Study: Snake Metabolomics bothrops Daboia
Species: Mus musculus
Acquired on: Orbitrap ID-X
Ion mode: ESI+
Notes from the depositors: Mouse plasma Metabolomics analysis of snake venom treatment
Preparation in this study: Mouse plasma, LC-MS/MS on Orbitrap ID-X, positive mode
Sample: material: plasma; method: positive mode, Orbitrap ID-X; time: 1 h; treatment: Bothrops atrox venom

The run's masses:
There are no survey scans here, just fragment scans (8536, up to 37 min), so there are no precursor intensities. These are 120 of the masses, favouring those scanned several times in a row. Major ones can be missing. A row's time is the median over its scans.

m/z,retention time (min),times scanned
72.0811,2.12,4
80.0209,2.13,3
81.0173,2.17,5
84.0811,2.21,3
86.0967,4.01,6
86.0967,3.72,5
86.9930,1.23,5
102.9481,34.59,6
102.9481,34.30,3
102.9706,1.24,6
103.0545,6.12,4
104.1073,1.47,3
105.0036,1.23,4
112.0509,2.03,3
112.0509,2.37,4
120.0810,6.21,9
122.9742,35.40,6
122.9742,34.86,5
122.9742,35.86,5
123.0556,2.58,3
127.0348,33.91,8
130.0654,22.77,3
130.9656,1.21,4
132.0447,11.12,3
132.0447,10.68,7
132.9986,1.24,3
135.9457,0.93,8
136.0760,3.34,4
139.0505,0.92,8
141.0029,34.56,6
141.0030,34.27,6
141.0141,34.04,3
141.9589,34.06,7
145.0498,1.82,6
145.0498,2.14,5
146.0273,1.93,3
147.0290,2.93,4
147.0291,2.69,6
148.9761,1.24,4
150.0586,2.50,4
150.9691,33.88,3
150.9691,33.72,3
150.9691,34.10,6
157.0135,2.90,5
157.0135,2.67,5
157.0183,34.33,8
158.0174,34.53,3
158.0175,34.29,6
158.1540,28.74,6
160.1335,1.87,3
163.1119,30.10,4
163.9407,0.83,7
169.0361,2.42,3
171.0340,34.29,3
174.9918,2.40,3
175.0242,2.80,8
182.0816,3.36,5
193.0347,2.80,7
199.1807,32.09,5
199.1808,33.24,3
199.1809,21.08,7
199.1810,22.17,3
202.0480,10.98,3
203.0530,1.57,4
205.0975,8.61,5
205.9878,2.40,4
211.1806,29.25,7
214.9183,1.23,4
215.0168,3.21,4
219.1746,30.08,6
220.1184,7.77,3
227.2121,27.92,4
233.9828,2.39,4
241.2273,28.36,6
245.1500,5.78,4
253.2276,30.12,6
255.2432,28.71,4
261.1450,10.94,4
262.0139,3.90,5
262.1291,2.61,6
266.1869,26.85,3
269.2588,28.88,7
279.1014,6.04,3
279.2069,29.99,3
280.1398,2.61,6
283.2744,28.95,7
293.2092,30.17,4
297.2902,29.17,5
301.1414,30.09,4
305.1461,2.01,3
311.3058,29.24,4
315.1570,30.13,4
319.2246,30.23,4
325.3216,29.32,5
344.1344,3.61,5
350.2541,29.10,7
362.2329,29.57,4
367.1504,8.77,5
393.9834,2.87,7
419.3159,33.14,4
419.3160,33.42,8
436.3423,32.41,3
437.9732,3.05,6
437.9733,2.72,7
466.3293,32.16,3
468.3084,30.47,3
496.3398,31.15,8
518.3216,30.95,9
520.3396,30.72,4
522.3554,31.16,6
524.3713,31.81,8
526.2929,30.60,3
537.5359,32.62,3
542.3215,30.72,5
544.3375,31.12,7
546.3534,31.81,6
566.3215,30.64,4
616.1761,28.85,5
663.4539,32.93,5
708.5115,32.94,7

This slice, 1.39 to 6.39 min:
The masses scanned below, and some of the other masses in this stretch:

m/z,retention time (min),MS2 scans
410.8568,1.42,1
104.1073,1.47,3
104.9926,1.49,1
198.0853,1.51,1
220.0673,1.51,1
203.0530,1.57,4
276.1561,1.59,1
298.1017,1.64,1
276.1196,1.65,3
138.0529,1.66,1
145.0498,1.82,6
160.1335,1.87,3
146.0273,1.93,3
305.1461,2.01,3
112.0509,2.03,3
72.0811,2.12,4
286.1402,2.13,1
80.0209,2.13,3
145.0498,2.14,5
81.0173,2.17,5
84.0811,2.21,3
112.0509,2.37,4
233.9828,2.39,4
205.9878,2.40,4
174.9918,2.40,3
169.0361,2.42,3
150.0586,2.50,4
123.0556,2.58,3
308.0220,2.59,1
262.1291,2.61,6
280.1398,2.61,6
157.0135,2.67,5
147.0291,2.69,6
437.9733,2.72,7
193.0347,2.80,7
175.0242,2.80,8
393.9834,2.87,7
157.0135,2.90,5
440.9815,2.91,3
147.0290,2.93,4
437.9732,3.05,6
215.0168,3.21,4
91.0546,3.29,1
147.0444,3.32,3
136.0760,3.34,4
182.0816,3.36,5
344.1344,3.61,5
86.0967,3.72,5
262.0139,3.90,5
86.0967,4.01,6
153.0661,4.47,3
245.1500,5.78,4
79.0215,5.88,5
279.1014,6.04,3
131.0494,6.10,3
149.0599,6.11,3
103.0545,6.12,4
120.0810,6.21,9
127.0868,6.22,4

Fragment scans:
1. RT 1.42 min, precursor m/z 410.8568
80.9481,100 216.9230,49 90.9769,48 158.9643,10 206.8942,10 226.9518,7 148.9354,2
Reads as inorganic or metal-containing ion. (p = 0.80)

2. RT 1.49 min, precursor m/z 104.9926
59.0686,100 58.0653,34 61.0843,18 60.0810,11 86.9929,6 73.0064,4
No annotation.

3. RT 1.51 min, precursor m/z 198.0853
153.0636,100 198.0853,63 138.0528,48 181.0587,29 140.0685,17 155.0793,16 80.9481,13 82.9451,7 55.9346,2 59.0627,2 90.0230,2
Likely Citrulline, NC(=O)NCCCC(N)C(=O)O (C6H13N3O3, [M+Na]+). (p = 0.87). Likely class: Carboxylic acids and derivatives.
Possible structures for C6H13N3O3 [M+Na]+ (probability):
- 87% Citrulline, NC(=O)NCCCC(N)C(=O)O
- 13% something else
Peaks:
- m/z 198.0853 C6H13N3NaO3+ (precursor)
- m/z 181.0587 C6H10N2NaO3+ (NH3 lost)
- m/z 155.0793 C5H12N2NaO2+ (HNCO lost)
- m/z 153.0636 C5H10N2NaO2+ (CH3NO lost)
- m/z 140.0685 C5H11NNaO2+ (CH2N2O lost)
- m/z 138.0528 C5H9NNaO2+ (CH4N2O lost)

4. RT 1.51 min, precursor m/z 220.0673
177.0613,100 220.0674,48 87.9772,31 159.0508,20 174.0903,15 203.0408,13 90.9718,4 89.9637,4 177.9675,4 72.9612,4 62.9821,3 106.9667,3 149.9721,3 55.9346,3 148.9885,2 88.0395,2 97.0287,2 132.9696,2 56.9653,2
Comes out with scan 3, and together they fit one molecule, C6H13N3O3, as [M+Na]+ there and [M+2Na-H]+ here. Going by this scan only: Precursor loses NH3 to 203.0408, HNCO to 177.0613.

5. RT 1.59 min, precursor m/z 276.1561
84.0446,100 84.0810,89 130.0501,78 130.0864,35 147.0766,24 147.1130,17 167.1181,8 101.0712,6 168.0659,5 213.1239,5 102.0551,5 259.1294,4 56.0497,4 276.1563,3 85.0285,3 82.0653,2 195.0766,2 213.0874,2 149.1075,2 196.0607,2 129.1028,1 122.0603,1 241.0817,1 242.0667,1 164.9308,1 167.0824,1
Tentative composition C11H22N3O5+. (p = 0.86). Likely class: Carboxylic acids and derivatives.
Peaks:
- m/z 276.1563 C11H22N3O5+ (precursor)
- m/z 259.1294 C11H19N2O5+ (NH3 lost)
- m/z 213.1239 C10H17N2O3+ (CH5NO2 lost)
- m/z 168.0659 C8H10NO3+
- m/z 167.1181 C9H15N2O+
- m/z 147.1130 C6H15N2O2+
- m/z 147.0766 C5H11N2O3+
- m/z 130.0864 C6H12NO2+
- m/z 130.0501 C5H8NO3+
- m/z 102.0551 C4H8NO2+
- m/z 101.0712 C4H9N2O+
- m/z 84.0810 C5H10N+
- m/z 84.0446 C4H6NO+

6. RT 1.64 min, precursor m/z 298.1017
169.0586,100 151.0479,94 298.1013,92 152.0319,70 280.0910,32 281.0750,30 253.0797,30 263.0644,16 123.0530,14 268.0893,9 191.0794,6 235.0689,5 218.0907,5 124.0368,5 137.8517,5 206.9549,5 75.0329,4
Likely gamma-Glutamylglutamine, NC(=O)CCC(NC(=O)CCC(N)C(=O)O)C(=O)O (C10H17N3O6, [M+Na]+). (p = 0.85). Likely class: Carboxylic acids and derivatives.
Possible structures for C10H17N3O6 [M+Na]+ (probability):
- 85% gamma-Glutamylglutamine, NC(=O)CCC(NC(=O)CCC(N)C(=O)O)C(=O)O
- 15% something else
Peaks:
- m/z 298.1013 C10H17N3NaO6+ (precursor)
- m/z 281.0750 C10H14N2NaO6+ (NH3 lost)
- m/z 280.0910 C10H15N3NaO5+ (H2O lost)
- m/z 253.0797 C9H14N2NaO5+ (CH3NO lost)
- m/z 235.0689 C9H12N2NaO4+ (CH5NO2 lost)
- m/z 218.0907 C9H13N3NaO2+ (CH4O4 lost)
- m/z 191.0794 C8H12N2NaO2+
- m/z 169.0586 C5H10N2NaO3+
- m/z 152.0319 C5H7NNaO3+
- m/z 151.0479 C5H8N2NaO2+
- m/z 124.0368 C4H7NNaO2+
- m/z 123.0530 C4H8N2NaO+

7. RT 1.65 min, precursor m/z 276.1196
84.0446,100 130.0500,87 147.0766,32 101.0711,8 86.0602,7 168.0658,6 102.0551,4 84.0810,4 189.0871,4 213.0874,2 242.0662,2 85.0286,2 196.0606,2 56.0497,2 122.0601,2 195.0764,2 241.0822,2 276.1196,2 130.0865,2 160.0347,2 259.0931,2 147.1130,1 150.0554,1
Comes out with scan 6, and together they fit one molecule, C10H17N3O6, as [M+Na]+ there and [M+H]+ here. Neutral formula C10H17N3O6 ([M+H]+); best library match gamma-Glutamylglutamine, SMILES NC(=O)CCC(NC(=O)CCC(N)C(=O)O)C(=O)O. Could also be Glu-Gln (NC(=O)CCC(NC(=O)C(N)CCC(=O)O)C(=O)O). Belongs to Carboxylic acids and derivatives.
Peaks:
- m/z 276.1196 C10H18N3O6+ (precursor)
- m/z 259.0931 C10H15N2O6+ (NH3 lost)
- m/z 241.0822 C10H13N2O5+ (H2O + NH3 lost)
- m/z 196.0606 C9H10NO4+
- m/z 168.0658 C8H10NO3+
- m/z 150.0554 C8H8NO2+
- m/z 147.0766 C5H11N2O3+
- m/z 130.0500 C5H8NO3+
- m/z 101.0711 C4H9N2O+
- m/z 84.0446 C4H6NO+

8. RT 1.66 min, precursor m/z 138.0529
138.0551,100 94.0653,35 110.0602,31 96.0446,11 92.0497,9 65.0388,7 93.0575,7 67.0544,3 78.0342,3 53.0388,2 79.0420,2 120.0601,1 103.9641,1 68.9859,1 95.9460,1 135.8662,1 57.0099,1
Unknown.

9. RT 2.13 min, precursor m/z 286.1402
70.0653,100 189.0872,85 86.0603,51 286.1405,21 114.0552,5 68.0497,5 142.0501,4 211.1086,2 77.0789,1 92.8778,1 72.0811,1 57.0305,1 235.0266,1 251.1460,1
[M+H]+ of C12H19N3O5; probably O=C(O)CNC(=O)C1CC(O)CN1C(=O)C1CCCN1 or a near isomer. (p = 0.71). Likely class: Carboxylic acids and derivatives.
Peaks:
- m/z 286.1405 C12H20N3O5+ (precursor)
- m/z 189.0872 C7H13N2O4+ (C5H7NO lost)
- m/z 142.0501 C6H8NO3+
- m/z 114.0552 C5H8NO2+
- m/z 86.0603 C4H8NO+
- m/z 70.0653 C4H8N+
- m/z 68.0497 C4H6N+

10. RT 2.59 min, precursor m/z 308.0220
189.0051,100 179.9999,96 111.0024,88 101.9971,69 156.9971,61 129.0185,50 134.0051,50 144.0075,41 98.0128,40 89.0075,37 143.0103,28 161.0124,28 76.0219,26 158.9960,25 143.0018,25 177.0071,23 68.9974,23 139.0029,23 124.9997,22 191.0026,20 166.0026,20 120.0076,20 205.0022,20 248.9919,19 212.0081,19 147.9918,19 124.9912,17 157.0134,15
Probably not a sample metabolite as such: calcium adduct ion, CaC9H15NO6Cl+. (p = 0.65)

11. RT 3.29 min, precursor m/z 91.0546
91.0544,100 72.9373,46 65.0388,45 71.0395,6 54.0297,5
Tentative composition C7H7+. Possibly formed in the source.

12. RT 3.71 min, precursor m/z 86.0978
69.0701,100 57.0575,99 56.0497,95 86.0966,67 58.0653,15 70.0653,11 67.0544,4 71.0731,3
Likely formula C5H11N ([M+H]+, ion C5H12N+). (p = 0.83).
Possible structures for C5H11N [M+H]+ (probability):
- 23% Piperidine, C1CCNCC1
- 6% Cyclopentylamine, NC1CCCC1
- 3% 3-methylbut-1-en-1-amine, CC(C)C=CN
- 3% N-methylbutan-1-imine, CCCC=NC
- 65% something else
Peaks:
- m/z 86.0966 C5H12N+ (precursor)
- m/z 70.0653 C4H8N+ (CH4 lost)
- m/z 69.0701 C5H9+ (NH3 lost)
- m/z 58.0653 C3H8N+ (C2H4 lost)
- m/z 56.0497 C3H6N+ (C2H6 lost)

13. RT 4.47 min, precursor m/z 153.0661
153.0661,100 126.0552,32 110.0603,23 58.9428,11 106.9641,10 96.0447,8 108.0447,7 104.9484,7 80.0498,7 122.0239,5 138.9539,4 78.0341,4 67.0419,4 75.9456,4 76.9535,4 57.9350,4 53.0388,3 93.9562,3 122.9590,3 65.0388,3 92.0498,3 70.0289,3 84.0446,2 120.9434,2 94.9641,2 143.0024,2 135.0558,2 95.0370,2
Likely N1-Methyl-2-pyridone-5-carboxamide, Cn1cc(C(N)=O)ccc1=O (C7H8N2O2, [M+H]+). (p = 0.84). Likely class: Pyridines and derivatives.
Possible structures for C7H8N2O2 [M+H]+ (probability):
- 84% N1-Methyl-2-pyridone-5-carboxamide, Cn1cc(C(N)=O)ccc1=O
- 4% 1-methyl-4-oxopyridine-2-carboxamide, Cn1ccc(=O)cc1C(N)=O
- 12% something else
Peaks:
- m/z 153.0661 C7H9N2O2+ (precursor)
- m/z 135.0558 C7H7N2O+ (H2O lost)
- m/z 126.0552 C6H8NO2+ (HCN lost)
- m/z 122.0239 C6H4NO2+ (CH5N lost)
- m/z 110.0603 C6H8NO+ (HNCO lost)
- m/z 108.0447 C6H6NO+ (CH3NO lost)
- m/z 96.0447 C5H6NO+ (C2H3NO lost)
- m/z 92.0498 C6H6N+ (CH3NO2 lost)
- m/z 84.0446 C4H6NO+ (C3H3NO lost)
- m/z 80.0498 C5H6N+ (C2H3NO2 lost)
- m/z 78.0341 C5H4N+ (C2H5NO2 lost)
- m/z 70.0289 C3H4NO+ (C4H5NO lost)
- m/z 65.0388 C5H5+ (C2H4N2O2 lost)
- m/z 53.0388 C4H5+

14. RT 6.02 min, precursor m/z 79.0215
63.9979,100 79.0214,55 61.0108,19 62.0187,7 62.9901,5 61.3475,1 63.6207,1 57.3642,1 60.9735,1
Best structure, with high confidence: Dimethyl sulfoxide, C[S+](C)[O-] (C2H6OS, [M+H]+). (p = 0.90).
Possible structures for C2H6OS [M+H]+ (probability):
- 90% Dimethyl sulfoxide, C[S+](C)[O-]
- 10% something else
Peaks:
- m/z 79.0214 C2H7OS+ (precursor)
- m/z 62.9901 CH3OS+ (CH4 lost)
- m/z 61.0108 C2H5S+ (H2O lost)

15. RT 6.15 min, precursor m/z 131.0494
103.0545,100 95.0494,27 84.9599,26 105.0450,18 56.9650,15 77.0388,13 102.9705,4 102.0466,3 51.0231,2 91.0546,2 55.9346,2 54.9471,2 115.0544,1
Composition C9H7O+; not identified further. (p = 1.00).
Peaks:
- m/z 103.0545 C8H7+ (CO lost)
- m/z 77.0388 C6H5+ (C3H2O lost)

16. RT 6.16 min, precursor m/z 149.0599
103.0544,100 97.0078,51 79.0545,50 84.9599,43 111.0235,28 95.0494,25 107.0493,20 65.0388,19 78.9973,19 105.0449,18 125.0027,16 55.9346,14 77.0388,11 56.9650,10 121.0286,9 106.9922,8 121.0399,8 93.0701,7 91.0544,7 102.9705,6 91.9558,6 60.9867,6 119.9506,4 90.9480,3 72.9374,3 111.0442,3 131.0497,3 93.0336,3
Composition C9H9O2+; not identified further. (p = 1.00).
Peaks:
- m/z 121.0286 C7H5O2+ (C2H4 lost)
- m/z 107.0493 C7H7O+ (C2H2O lost)
- m/z 103.0544 C8H7+ (CH2O2 lost)
- m/z 95.0494 C6H7O+ (C3H2O lost)
- m/z 93.0701 C7H9+ (C2O2 lost)
- m/z 91.0544 C7H7+ (C2H2O2 lost)
- m/z 79.0545 C6H7+ (C3H2O2 lost)
- m/z 77.0388 C6H5+ (C3H4O2 lost)
- m/z 65.0388 C5H5+ (C4H4O2 lost)

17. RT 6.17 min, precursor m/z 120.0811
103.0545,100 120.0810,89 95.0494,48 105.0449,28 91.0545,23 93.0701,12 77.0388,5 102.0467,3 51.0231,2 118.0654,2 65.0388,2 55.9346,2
Composition C8H10N+; not identified further. (p = 1.00).
Peaks:
- m/z 120.0810 C8H10N+ (precursor)
- m/z 103.0545 C8H7+ (NH3 lost)
- m/z 93.0701 C7H9+ (HCN lost)
- m/z 91.0545 C7H7+ (CH3N lost)
- m/z 77.0388 C6H5+ (C2H5N lost)

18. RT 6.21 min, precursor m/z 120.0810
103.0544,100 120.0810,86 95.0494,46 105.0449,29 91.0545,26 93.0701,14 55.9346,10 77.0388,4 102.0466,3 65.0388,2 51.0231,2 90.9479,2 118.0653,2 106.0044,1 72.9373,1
Composition C8H10N+; not identified further. (p = 1.00).
Peaks:
- m/z 120.0810 C8H10N+ (precursor)
- m/z 103.0544 C8H7+ (NH3 lost)
- m/z 93.0701 C7H9+ (HCN lost)
- m/z 91.0545 C7H7+ (CH3N lost)
- m/z 77.0388 C6H5+ (C2H5N lost)

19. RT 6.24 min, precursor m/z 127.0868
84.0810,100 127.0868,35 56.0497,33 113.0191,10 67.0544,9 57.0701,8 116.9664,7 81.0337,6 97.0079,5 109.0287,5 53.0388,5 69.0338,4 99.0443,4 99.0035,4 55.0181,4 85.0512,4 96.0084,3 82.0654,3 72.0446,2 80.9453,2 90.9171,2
Likely formula C6H10N2O ([M+H]+, ion C6H11N2O+). (p = 0.90).
Possible structures for C6H10N2O [M+H]+ (probability):
- 14% C=CC1NC(=O)NC1C (in silico)
- 10% 4-ethyl-5,6-dihydro-1H-pyrimidin-2-one, CCC1=NC(=O)NCC1
- 6% 5-ethyl-3,4-dihydro-1H-pyrimidin-2-one, CCC1=CNC(=O)NC1
- 4% 5-ethyl-4-methyl-1,3-oxazol-2-amine, CCc1oc(N)nc1C
- 4% 4-ethyl-5-methyl-1,3-oxazol-2-amine, CCc1nc(N)oc1C
- 62% something else
Peaks:
- m/z 127.0868 C6H11N2O+ (precursor)
- m/z 84.0810 C5H10N+ (HNCO lost)
- m/z 81.0337 C5H5O+ (CH6N2 lost)
- m/z 69.0338 C4H5O+ (C2H6N2 lost)
- m/z 67.0544 C5H7+ (CH4N2O lost)
- m/z 57.0701 C4H9+ (C2H2N2O lost)
- m/z 56.0497 C3H6N+ (C3H5NO lost)
- m/z 53.0388 C4H5+ (C2H6N2O lost)

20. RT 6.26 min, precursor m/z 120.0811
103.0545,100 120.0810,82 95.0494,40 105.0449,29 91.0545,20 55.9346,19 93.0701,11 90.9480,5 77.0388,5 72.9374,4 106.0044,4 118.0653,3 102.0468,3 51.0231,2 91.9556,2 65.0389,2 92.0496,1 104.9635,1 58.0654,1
Composition C8H10N+; not identified further. (p = 1.00).
Peaks:
- m/z 120.0810 C8H10N+ (precursor)
- m/z 103.0545 C8H7+ (NH3 lost)
- m/z 93.0701 C7H9+ (HCN lost)
- m/z 91.0545 C7H7+ (CH3N lost)
- m/z 77.0388 C6H5+ (C2H5N lost)

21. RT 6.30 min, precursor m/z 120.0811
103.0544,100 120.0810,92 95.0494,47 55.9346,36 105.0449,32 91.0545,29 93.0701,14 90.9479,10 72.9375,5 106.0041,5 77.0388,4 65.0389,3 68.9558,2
Composition C8H10N+; not identified further. (p = 0.99).
Peaks:
- m/z 120.0810 C8H10N+ (precursor)
- m/z 103.0544 C8H7+ (NH3 lost)
- m/z 93.0701 C7H9+ (HCN lost)
- m/z 91.0545 C7H7+ (CH3N lost)
- m/z 77.0388 C6H5+ (C2H5N lost)

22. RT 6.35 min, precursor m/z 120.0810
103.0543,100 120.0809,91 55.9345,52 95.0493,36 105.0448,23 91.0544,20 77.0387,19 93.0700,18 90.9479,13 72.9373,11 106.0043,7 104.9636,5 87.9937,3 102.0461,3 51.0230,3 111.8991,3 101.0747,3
Composition C8H10N+; not identified further. (p = 0.99).
Peaks:
- m/z 120.0809 C8H10N+ (precursor)
- m/z 103.0543 C8H7+ (NH3 lost)
- m/z 93.0700 C7H9+ (HCN lost)
- m/z 91.0544 C7H7+ (CH3N lost)
- m/z 77.0387 C6H5+ (C2H5N lost)

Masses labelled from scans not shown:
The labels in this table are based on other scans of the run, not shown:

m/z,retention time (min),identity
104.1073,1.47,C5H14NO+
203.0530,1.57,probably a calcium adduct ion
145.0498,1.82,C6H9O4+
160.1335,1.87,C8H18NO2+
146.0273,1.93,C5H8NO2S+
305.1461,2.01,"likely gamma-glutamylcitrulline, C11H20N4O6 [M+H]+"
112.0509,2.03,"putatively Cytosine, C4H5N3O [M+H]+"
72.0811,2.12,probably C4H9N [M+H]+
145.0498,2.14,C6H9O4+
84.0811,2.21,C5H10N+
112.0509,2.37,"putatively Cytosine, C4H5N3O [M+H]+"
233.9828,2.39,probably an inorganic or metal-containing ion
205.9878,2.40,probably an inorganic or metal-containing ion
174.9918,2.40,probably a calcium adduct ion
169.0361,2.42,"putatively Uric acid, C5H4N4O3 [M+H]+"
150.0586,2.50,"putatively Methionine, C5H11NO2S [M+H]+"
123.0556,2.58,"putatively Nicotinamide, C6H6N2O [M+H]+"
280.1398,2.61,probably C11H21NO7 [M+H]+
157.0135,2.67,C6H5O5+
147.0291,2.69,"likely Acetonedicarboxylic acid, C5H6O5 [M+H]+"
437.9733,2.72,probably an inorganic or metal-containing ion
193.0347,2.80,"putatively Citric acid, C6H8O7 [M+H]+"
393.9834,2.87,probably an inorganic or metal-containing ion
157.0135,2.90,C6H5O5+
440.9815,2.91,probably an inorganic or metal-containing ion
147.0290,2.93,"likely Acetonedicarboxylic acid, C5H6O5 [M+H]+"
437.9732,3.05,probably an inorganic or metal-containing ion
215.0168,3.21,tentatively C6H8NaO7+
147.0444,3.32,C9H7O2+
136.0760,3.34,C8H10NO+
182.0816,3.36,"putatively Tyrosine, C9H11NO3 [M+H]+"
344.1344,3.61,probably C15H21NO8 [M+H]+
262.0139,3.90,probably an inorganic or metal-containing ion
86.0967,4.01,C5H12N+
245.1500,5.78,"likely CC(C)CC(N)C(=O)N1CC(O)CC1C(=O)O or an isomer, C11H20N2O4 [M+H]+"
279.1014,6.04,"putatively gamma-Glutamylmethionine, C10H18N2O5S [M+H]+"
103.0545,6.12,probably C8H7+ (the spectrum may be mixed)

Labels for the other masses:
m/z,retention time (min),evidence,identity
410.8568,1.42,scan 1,probably an inorganic or metal-containing ion
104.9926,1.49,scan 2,unlabelled
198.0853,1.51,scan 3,"likely Citrulline, C6H13N3O3 [M+Na]+"
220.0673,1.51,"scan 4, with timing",probably [M+2Na-H]+ of the molecule that gives 198.0853 (likely Citrulline)
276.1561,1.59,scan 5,tentatively C11H22N3O5+
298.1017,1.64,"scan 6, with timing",probably [M+Na]+ of the molecule that gives 276.1196 (putatively gamma-Glutamylglutamine or an isomer)
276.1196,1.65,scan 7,"putatively gamma-Glutamylglutamine or an isomer, C10H17N3O6 [M+H]+"
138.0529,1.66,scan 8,unlabelled
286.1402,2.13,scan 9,"likely O=C(O)CNC(=O)C1CC(O)CN1C(=O)C1CCCN1 or an isomer, C12H19N3O5 [M+H]+"
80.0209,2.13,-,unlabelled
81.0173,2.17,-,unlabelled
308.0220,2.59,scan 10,probably a calcium adduct ion
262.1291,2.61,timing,probably [M+H-H2O]+ of the molecule that gives 280.1398 (C11H21NO7)
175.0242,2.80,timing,probably [M+H-H2O]+ of the molecule that gives 193.0347 (putatively Citric acid)
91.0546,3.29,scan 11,tentatively C7H7+
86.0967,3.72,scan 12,probably C5H11N [M+H]+
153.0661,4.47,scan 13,"likely N1-Methyl-2-pyridone-5-carboxamide, C7H8N2O2 [M+H]+"
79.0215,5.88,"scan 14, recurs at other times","Dimethyl sulfoxide, C2H6OS [M+H]+, usually a lab contaminant (perhaps background, or a peak's tail)"
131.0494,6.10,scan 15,C9H7O+
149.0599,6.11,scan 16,C9H9O2+
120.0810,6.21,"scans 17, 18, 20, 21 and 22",C8H10N+
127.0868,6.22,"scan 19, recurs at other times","probably C6H10N2O [M+H]+ (perhaps background, or a peak's tail)"

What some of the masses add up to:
- At 1.51 min, 2 masses probably come from one molecule, likely Citrulline (C6H13N3O3): 198.0853 [M+Na]+ and 220.0673 [M+2Na-H]+.
- At 1.65 min, 2 masses probably come from one molecule, putatively gamma-Glutamylglutamine or an isomer (C10H17N3O6): 276.1196 [M+H]+ and 298.1017 [M+Na]+.
- At 2.61 min, 2 masses probably come from one molecule, C11H21NO7: 280.1398 [M+H]+ and 262.1291 [M+H-H2O]+.
- At 2.80 min, 2 masses probably come from one molecule, putatively Citric acid (C6H8O7): 193.0347 [M+H]+ and 175.0242 [M+H-H2O]+.